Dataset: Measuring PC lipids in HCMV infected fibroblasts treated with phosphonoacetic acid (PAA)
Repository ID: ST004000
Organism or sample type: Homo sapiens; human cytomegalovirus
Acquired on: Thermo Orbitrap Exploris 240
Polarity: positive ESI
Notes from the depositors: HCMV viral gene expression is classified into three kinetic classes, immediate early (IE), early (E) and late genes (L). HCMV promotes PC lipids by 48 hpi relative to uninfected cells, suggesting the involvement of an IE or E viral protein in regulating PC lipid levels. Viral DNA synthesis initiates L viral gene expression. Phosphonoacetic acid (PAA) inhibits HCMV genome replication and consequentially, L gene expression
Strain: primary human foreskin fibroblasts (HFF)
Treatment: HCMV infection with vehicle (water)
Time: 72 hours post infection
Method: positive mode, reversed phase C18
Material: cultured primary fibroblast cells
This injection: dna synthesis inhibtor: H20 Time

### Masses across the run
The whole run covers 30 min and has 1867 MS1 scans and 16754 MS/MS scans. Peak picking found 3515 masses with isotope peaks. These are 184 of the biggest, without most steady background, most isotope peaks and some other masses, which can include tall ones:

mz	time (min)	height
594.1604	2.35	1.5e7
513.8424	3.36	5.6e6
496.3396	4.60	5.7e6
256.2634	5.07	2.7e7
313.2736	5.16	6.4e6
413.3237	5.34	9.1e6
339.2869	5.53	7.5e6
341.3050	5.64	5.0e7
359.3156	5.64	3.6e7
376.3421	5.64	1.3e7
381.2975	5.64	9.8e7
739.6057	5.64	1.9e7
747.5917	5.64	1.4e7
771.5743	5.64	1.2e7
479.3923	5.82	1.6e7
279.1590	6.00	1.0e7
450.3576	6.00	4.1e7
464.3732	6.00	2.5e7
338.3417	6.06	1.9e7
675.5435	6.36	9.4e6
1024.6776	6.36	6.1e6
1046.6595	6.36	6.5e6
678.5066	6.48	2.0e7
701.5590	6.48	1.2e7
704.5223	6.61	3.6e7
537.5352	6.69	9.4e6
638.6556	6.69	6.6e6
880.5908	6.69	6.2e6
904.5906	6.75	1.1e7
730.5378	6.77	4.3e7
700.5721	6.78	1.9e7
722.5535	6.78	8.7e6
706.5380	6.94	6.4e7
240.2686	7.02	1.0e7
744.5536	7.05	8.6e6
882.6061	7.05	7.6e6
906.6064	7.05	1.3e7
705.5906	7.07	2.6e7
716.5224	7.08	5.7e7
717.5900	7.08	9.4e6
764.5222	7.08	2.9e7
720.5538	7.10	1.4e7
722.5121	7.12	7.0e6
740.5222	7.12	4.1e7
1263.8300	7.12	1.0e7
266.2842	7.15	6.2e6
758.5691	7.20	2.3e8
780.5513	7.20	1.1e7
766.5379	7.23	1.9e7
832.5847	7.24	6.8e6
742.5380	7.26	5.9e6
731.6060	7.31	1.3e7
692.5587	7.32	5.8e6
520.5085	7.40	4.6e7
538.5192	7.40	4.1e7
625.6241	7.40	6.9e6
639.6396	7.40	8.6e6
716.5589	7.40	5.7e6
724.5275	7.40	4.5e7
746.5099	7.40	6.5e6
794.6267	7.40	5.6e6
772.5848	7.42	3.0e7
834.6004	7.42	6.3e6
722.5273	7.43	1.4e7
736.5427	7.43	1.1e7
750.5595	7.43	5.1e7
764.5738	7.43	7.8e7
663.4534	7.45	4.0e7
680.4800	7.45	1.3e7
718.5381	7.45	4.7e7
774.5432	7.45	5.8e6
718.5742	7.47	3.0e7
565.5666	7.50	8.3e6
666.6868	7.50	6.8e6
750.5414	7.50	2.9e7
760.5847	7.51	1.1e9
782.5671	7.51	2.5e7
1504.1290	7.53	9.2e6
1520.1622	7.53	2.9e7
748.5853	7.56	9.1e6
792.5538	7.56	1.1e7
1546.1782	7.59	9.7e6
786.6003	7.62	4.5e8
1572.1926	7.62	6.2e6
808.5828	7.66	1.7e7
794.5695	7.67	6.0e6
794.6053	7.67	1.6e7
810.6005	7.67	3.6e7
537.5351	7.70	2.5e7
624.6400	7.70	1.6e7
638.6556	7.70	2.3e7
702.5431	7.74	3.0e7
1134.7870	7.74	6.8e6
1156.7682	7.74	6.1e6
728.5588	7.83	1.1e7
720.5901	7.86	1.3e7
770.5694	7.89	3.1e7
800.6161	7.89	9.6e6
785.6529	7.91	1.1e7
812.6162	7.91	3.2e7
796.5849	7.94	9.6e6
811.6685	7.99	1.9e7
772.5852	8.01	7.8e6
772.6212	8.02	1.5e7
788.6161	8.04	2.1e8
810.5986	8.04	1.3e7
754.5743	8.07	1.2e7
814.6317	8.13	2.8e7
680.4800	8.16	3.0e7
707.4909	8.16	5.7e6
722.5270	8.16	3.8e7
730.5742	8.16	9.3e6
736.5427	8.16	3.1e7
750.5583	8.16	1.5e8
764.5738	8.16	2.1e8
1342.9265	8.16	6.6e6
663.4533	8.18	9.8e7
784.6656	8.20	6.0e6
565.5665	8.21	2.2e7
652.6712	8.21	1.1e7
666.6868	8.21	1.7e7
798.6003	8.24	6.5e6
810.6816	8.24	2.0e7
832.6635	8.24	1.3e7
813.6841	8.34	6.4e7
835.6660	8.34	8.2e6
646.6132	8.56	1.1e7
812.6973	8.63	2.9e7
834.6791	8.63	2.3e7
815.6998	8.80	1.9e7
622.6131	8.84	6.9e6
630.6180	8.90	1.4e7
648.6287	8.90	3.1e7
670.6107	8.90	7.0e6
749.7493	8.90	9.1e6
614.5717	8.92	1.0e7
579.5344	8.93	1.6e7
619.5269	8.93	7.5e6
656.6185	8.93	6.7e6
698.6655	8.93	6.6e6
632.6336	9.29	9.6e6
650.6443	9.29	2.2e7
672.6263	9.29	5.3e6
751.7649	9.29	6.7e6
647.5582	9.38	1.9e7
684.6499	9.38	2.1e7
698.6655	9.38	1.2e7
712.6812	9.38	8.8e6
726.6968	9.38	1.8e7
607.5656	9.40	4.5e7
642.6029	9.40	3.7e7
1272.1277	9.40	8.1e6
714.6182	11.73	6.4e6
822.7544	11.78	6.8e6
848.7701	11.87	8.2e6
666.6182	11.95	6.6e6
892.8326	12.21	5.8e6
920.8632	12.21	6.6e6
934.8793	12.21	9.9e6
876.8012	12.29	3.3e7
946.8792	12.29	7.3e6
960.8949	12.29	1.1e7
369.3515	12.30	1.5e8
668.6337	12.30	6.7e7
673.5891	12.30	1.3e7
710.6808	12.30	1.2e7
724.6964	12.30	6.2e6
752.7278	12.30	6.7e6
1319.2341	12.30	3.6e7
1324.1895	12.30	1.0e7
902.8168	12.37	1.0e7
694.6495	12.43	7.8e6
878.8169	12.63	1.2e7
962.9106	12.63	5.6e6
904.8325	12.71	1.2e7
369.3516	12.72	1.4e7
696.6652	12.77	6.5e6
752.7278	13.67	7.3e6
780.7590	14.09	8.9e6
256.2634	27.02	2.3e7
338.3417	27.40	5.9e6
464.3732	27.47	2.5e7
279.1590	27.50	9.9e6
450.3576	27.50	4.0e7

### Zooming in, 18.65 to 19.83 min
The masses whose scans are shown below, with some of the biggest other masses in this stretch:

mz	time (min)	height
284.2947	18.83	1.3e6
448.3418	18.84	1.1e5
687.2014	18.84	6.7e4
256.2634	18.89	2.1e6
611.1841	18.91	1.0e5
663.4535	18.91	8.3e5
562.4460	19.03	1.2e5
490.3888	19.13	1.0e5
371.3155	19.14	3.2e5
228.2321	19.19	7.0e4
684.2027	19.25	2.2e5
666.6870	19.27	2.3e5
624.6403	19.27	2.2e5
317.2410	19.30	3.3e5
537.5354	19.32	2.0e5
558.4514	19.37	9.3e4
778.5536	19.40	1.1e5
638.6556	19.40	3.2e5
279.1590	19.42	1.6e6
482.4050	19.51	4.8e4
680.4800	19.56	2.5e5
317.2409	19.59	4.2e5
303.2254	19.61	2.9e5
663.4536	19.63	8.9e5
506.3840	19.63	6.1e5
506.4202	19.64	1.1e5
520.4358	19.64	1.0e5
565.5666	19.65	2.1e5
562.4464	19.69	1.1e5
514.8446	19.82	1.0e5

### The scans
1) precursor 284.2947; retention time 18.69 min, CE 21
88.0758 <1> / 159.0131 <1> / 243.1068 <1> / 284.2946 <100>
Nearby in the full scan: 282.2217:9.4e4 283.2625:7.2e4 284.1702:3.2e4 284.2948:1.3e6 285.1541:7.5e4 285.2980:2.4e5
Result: Ion formula probably C18H38NO+. May be an in-source fragment.

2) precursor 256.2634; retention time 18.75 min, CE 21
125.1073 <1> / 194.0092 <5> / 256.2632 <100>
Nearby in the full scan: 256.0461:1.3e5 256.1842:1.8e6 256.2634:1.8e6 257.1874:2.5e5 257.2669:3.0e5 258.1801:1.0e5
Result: The ion is C16H34NO+. May be an in-source fragment. The spectrum may be mixed.

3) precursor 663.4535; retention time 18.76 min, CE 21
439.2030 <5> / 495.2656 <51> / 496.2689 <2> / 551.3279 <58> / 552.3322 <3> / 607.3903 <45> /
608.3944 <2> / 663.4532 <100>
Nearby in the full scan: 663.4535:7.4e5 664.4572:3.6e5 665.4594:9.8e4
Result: [M+H]+ of C42H63O4P, probably Tris(2,4-di-tert-butylphenyl)phosphate, CC(C)(C)c1ccc(OP(=O)(Oc2ccc(C(C)(C)C)cc2C(C)(C)C)Oc2ccc(C(C)(C)C)cc2C(C)(C)C)c(C(C)(C)C)c1. (p = 0.81).
Fragment ions:
  439.2030 C26H32O4P+
  495.2656 C30H40O4P+
  551.3279 C34H48O4P+
  607.3903 C38H56O4P+
  663.4532 C42H64O4P+ precursor
Possible structures for C42H63O4P [M+H]+ (probability):
  Tris(2,4-di-tert-butylphenyl)phosphate, CC(C)(C)c1ccc(OP(=O)(Oc2ccc(C(C)(C)C)cc2C(C)(C)C)Oc2ccc(C(C)(C)C)cc2C(C)(C)C)c(C(C)(C)C)c1 81%
  other 19%

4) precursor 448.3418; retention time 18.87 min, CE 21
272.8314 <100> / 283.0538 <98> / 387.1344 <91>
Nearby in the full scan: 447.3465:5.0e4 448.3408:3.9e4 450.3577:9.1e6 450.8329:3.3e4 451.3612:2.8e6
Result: Ion formula probably C27H46NO4+. Much of the strong signal is not assigned to this ion.

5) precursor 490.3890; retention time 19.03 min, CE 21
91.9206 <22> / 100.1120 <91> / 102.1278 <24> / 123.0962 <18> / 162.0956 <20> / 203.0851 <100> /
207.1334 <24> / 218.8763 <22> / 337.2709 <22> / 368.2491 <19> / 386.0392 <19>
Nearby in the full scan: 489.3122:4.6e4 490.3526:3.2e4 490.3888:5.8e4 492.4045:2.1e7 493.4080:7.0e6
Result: The ion is C30H52NO4+. (p = 0.93).
Fragment ions:
  100.1120 C6H14N+
  102.1278 C6H16N+
  203.0851 C16H11+

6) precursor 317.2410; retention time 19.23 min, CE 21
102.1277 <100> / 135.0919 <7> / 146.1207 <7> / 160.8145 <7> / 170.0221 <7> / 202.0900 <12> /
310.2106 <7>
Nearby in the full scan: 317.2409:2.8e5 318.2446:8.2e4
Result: Unknown.

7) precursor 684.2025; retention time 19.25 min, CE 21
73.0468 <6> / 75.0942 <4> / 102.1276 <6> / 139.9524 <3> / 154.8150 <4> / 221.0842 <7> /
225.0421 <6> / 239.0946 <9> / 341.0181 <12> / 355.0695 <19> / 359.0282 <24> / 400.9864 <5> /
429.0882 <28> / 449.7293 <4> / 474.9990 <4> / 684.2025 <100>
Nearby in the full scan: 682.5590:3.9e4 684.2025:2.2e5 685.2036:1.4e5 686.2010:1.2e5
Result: Likely siloxane background ion. (p = 0.95)

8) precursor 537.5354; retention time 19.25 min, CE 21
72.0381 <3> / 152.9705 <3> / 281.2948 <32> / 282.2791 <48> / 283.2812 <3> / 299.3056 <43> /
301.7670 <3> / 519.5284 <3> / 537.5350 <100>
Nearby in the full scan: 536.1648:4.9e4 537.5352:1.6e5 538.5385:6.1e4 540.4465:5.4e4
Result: Tentatively N-[2-(hexadecanoylamino)ethyl]hexadecanamide, CCCCCCCCCCCCCCCC(=O)NCCNC(=O)CCCCCCCCCCCCCCC or a related isomer (C34H68N2O2, [M+H]+). (p = 0.50).
Fragment ions:
  281.2948 C18H37N2+
  282.2791 C18H36NO+
  299.3056 C18H39N2O+
  537.5350 C34H69N2O2+ precursor
Possible structures for C34H68N2O2 [M+H]+ (probability):
  N-[2-(hexadecanoylamino)ethyl]hexadecanamide, CCCCCCCCCCCCCCCC(=O)NCCNC(=O)CCCCCCCCCCCCCCC 39%
  other 61%

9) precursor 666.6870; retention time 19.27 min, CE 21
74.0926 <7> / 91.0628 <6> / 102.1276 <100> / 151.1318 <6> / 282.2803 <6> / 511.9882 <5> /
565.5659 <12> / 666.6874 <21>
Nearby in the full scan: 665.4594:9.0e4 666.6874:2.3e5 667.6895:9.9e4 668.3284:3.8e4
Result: Candidate ion formulas, none certain: C42H88N3O2+, score 0.36.

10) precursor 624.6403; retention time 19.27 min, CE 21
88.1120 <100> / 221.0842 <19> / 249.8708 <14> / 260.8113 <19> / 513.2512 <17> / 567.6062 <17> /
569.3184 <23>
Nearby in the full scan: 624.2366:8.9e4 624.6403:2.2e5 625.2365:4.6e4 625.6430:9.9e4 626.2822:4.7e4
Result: Candidate ion formulas, none certain: C39H82N3O2+, score 0.17.

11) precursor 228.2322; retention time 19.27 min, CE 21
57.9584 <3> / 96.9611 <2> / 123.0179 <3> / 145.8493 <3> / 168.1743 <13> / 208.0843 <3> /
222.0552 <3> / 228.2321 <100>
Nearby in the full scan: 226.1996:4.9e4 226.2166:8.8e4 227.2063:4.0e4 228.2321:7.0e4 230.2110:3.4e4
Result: Ion formula probably C14H30NO+.

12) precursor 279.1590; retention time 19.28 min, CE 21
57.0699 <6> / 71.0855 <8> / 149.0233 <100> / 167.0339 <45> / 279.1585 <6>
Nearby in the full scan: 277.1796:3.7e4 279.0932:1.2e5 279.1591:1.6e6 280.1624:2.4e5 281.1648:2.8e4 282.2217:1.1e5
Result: [M+H]+ of C16H22O4; best candidate, uncertain: MEHP, CCCCC(CC)COC(=O)c1ccccc1C(=O)O. (p = 0.67).
Fragment ions:
  57.0699 C4H9+
  71.0855 C5H11+
  149.0233 C8H5O3+
  167.0339 C8H7O4+
  279.1585 C16H23O4+ precursor
Possible structures for C16H22O4 [M+H]+ (probability):
  MEHP, CCCCC(CC)COC(=O)c1ccccc1C(=O)O 67%
  Octyl hydrogen phthalate, CCCCCCCCOC(=O)c1ccccc1C(=O)O 4%
  other 29%

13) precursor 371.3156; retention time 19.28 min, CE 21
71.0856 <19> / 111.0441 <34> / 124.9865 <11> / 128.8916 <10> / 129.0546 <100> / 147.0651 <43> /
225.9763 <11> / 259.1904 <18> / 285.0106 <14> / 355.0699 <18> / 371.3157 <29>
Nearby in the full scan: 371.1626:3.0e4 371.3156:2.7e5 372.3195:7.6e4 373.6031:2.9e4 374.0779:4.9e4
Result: [M+H]+ of C22H42O4, probably Di(2-ethylhexyl) adipate, CCCCC(CC)COC(=O)CCCCC(=O)OCC(CC)CCCC. (p = 0.71).
Fragment ions:
  71.0856 C5H11+
  111.0441 C6H7O2+
  129.0546 C6H9O3+
  147.0651 C6H11O4+
  259.1904 C14H27O4+ (piece *OC(=O)CCCCC(=O)OCC(CC)CCCC)
  371.3157 C22H43O4+ precursor
Possible structures for C22H42O4 [M+H]+ (probability):
  Di(2-ethylhexyl) adipate, CCCCC(CC)COC(=O)CCCCC(=O)OCC(CC)CCCC 71%
  Dioctyl adipate, CCCCCCCCOC(=O)CCCCC(=O)OCCCCCCCC 7%
  other 22%

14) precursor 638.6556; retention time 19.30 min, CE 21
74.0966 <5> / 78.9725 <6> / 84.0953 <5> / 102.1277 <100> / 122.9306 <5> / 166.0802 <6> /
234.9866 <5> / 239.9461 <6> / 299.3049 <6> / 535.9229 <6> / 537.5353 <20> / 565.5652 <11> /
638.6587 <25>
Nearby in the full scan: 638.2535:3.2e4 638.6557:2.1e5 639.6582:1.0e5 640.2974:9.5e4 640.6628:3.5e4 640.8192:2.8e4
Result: Candidate ion formulas, none certain: C40H84N3O2+, score 0.57. Assuming C40H84N3O2+: fragments: 565.5652 C36H73N2O2+, 537.5353 C34H69N2O2+, 299.3049 C18H39N2O+, 102.1277 C6H16N+, 74.0966 C4H12N+.

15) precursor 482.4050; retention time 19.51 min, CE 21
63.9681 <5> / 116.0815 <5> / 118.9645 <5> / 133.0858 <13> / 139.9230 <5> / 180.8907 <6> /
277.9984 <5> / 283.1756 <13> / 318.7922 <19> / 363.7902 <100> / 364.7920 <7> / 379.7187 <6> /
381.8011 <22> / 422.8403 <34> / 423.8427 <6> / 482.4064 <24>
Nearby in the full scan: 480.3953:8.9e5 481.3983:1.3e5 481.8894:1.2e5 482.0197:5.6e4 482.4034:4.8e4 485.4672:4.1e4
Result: Unassigned. The spectrum may be mixed.

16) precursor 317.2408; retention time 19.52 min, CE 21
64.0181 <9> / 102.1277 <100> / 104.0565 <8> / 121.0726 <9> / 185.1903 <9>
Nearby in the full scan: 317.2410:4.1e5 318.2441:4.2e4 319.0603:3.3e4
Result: Unknown.

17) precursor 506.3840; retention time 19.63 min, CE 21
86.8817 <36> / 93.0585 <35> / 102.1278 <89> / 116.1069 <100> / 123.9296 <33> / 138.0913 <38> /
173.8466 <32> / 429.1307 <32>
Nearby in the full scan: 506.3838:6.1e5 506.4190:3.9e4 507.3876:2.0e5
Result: The ion is C30H52NO5+. (p = 0.97).
Fragment ions:
  102.1278 C6H16N+
  116.1069 C6H14NO+
  138.0913 C8H12NO+

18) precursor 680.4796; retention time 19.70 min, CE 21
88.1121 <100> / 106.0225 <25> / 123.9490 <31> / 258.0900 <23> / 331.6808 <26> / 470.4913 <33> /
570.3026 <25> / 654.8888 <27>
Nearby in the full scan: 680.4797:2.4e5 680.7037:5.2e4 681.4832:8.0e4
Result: The ion is C42H67NO4P+. This ion alone may not settle the call.

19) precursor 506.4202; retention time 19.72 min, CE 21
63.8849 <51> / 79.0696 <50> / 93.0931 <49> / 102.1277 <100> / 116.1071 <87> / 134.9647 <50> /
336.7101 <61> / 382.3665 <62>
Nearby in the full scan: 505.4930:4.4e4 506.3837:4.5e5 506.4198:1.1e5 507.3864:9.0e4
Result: Ion formula probably C31H56NO4+. Much of the strong signal is not assigned to this ion. The spectrum may be mixed.

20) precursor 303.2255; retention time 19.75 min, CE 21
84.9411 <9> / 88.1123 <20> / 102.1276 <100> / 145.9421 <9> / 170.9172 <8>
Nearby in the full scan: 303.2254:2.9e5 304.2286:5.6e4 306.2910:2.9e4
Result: Unassigned.

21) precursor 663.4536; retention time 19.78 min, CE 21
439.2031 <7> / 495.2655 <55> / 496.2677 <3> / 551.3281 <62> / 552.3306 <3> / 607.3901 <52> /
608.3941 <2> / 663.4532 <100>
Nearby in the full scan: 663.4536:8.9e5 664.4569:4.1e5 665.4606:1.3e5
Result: [M+H]+ of C42H63O4P; probably Tris(2,4-di-tert-butylphenyl)phosphate, CC(C)(C)c1ccc(OP(=O)(Oc2ccc(C(C)(C)C)cc2C(C)(C)C)Oc2ccc(C(C)(C)C)cc2C(C)(C)C)c(C(C)(C)C)c1 or a near isomer. (p = 0.74).
Fragment ions:
  439.2031 C26H32O4P+
  495.2655 C30H40O4P+
  551.3281 C34H48O4P+
  607.3901 C38H56O4P+
  663.4532 C42H64O4P+ precursor
Possible structures for C42H63O4P [M+H]+ (probability):
  Tris(2,4-di-tert-butylphenyl)phosphate, CC(C)(C)c1ccc(OP(=O)(Oc2ccc(C(C)(C)C)cc2C(C)(C)C)Oc2ccc(C(C)(C)C)cc2C(C)(C)C)c(C(C)(C)C)c1 39%
  tris(3,5-ditert-butylphenyl) phosphate, CC(C)(C)c1cc(OP(=O)(Oc2cc(C(C)(C)C)cc(C(C)(C)C)c2)Oc2cc(C(C)(C)C)cc(C(C)(C)C)c2)cc(C(C)(C)C)c1 4%
  other 57%

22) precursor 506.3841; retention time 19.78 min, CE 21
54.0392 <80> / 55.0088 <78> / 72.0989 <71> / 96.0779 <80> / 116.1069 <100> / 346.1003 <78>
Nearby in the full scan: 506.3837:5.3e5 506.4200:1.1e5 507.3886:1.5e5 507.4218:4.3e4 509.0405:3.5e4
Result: Ion formula probably C30H52NO5+. Much of the strong signal is not assigned to this ion.

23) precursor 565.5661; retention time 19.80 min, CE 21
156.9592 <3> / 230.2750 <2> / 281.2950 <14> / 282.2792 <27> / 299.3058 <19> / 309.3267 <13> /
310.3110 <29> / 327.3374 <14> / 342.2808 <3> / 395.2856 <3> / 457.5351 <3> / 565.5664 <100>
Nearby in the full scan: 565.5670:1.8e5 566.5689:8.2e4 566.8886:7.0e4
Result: [M+H]+ of C36H72N2O2; probably N-[2-(hexadecanoylamino)ethyl]octadecanamide, CCCCCCCCCCCCCCCCCC(=O)NCCNC(=O)CCCCCCCCCCCCCCC or a near isomer. (p = 0.72).
Fragment ions:
  281.2950 C18H37N2+
  282.2792 C18H36NO+
  299.3058 C18H39N2O+
  309.3267 C20H41N2+
  310.3110 C20H40NO+
  327.3374 C20H43N2O+
  565.5664 C36H73N2O2+ precursor

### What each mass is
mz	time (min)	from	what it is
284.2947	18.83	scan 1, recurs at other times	tentatively C18H38NO+ (perhaps background, or a peak's tail)
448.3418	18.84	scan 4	tentatively C27H46NO4+ (the spectrum may be mixed)
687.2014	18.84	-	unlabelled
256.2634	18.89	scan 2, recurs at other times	probably C16H34NO+ (the spectrum may be mixed) (perhaps background, or a peak's tail)
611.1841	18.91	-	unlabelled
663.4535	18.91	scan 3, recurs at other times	likely Tris(2,4-di-tert-butylphenyl)phosphate, C42H63O4P [M+H]+, usually a lab contaminant (perhaps background, or a peak's tail)
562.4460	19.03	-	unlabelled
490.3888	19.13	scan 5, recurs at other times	C30H52NO4+ (perhaps background, or a peak's tail)
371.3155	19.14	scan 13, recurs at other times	likely Di(2-ethylhexyl) adipate, C22H42O4 [M+H]+, usually a lab contaminant (perhaps background, or a peak's tail)
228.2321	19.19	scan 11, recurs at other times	tentatively C14H30NO+ (perhaps background, or a peak's tail)
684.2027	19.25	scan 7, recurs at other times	probably a siloxane background ion (perhaps background, or a peak's tail)
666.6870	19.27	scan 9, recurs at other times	unlabelled (perhaps background, or a peak's tail)
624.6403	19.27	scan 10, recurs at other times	unlabelled (perhaps background, or a peak's tail)
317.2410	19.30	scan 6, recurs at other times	unlabelled (perhaps background, or a peak's tail)
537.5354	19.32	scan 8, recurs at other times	tentatively N-[2-(hexadecanoylamino)ethyl]hexadecanamide or an isomer, C34H68N2O2 [M+H]+, usually a lab contaminant (perhaps background, or a peak's tail)
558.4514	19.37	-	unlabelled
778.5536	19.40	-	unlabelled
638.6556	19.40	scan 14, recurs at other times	unlabelled (perhaps background, or a peak's tail)
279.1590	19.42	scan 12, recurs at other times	tentatively MEHP, C16H22O4 [M+H]+, usually a lab contaminant (perhaps background, or a peak's tail)
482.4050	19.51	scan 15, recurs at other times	unlabelled (perhaps background, or a peak's tail)
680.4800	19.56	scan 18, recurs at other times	probably C42H67NO4P+ (perhaps background, or a peak's tail)
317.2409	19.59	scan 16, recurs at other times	unlabelled (perhaps background, or a peak's tail)
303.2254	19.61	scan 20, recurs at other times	unlabelled (perhaps background, or a peak's tail)
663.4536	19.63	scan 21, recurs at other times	likely Tris(2,4-di-tert-butylphenyl)phosphate or an isomer, C42H63O4P [M+H]+, usually a lab contaminant (perhaps background, or a peak's tail)
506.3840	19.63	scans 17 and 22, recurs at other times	C30H52NO5+ (perhaps background, or a peak's tail)
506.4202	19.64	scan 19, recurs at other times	tentatively C31H56NO4+ (the spectrum may be mixed) (perhaps background, or a peak's tail)
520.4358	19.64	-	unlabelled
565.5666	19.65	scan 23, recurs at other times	likely N-[2-(hexadecanoylamino)ethyl]octadecanamide or an isomer, C36H72N2O2 [M+H]+, usually a lab contaminant (perhaps background, or a peak's tail)
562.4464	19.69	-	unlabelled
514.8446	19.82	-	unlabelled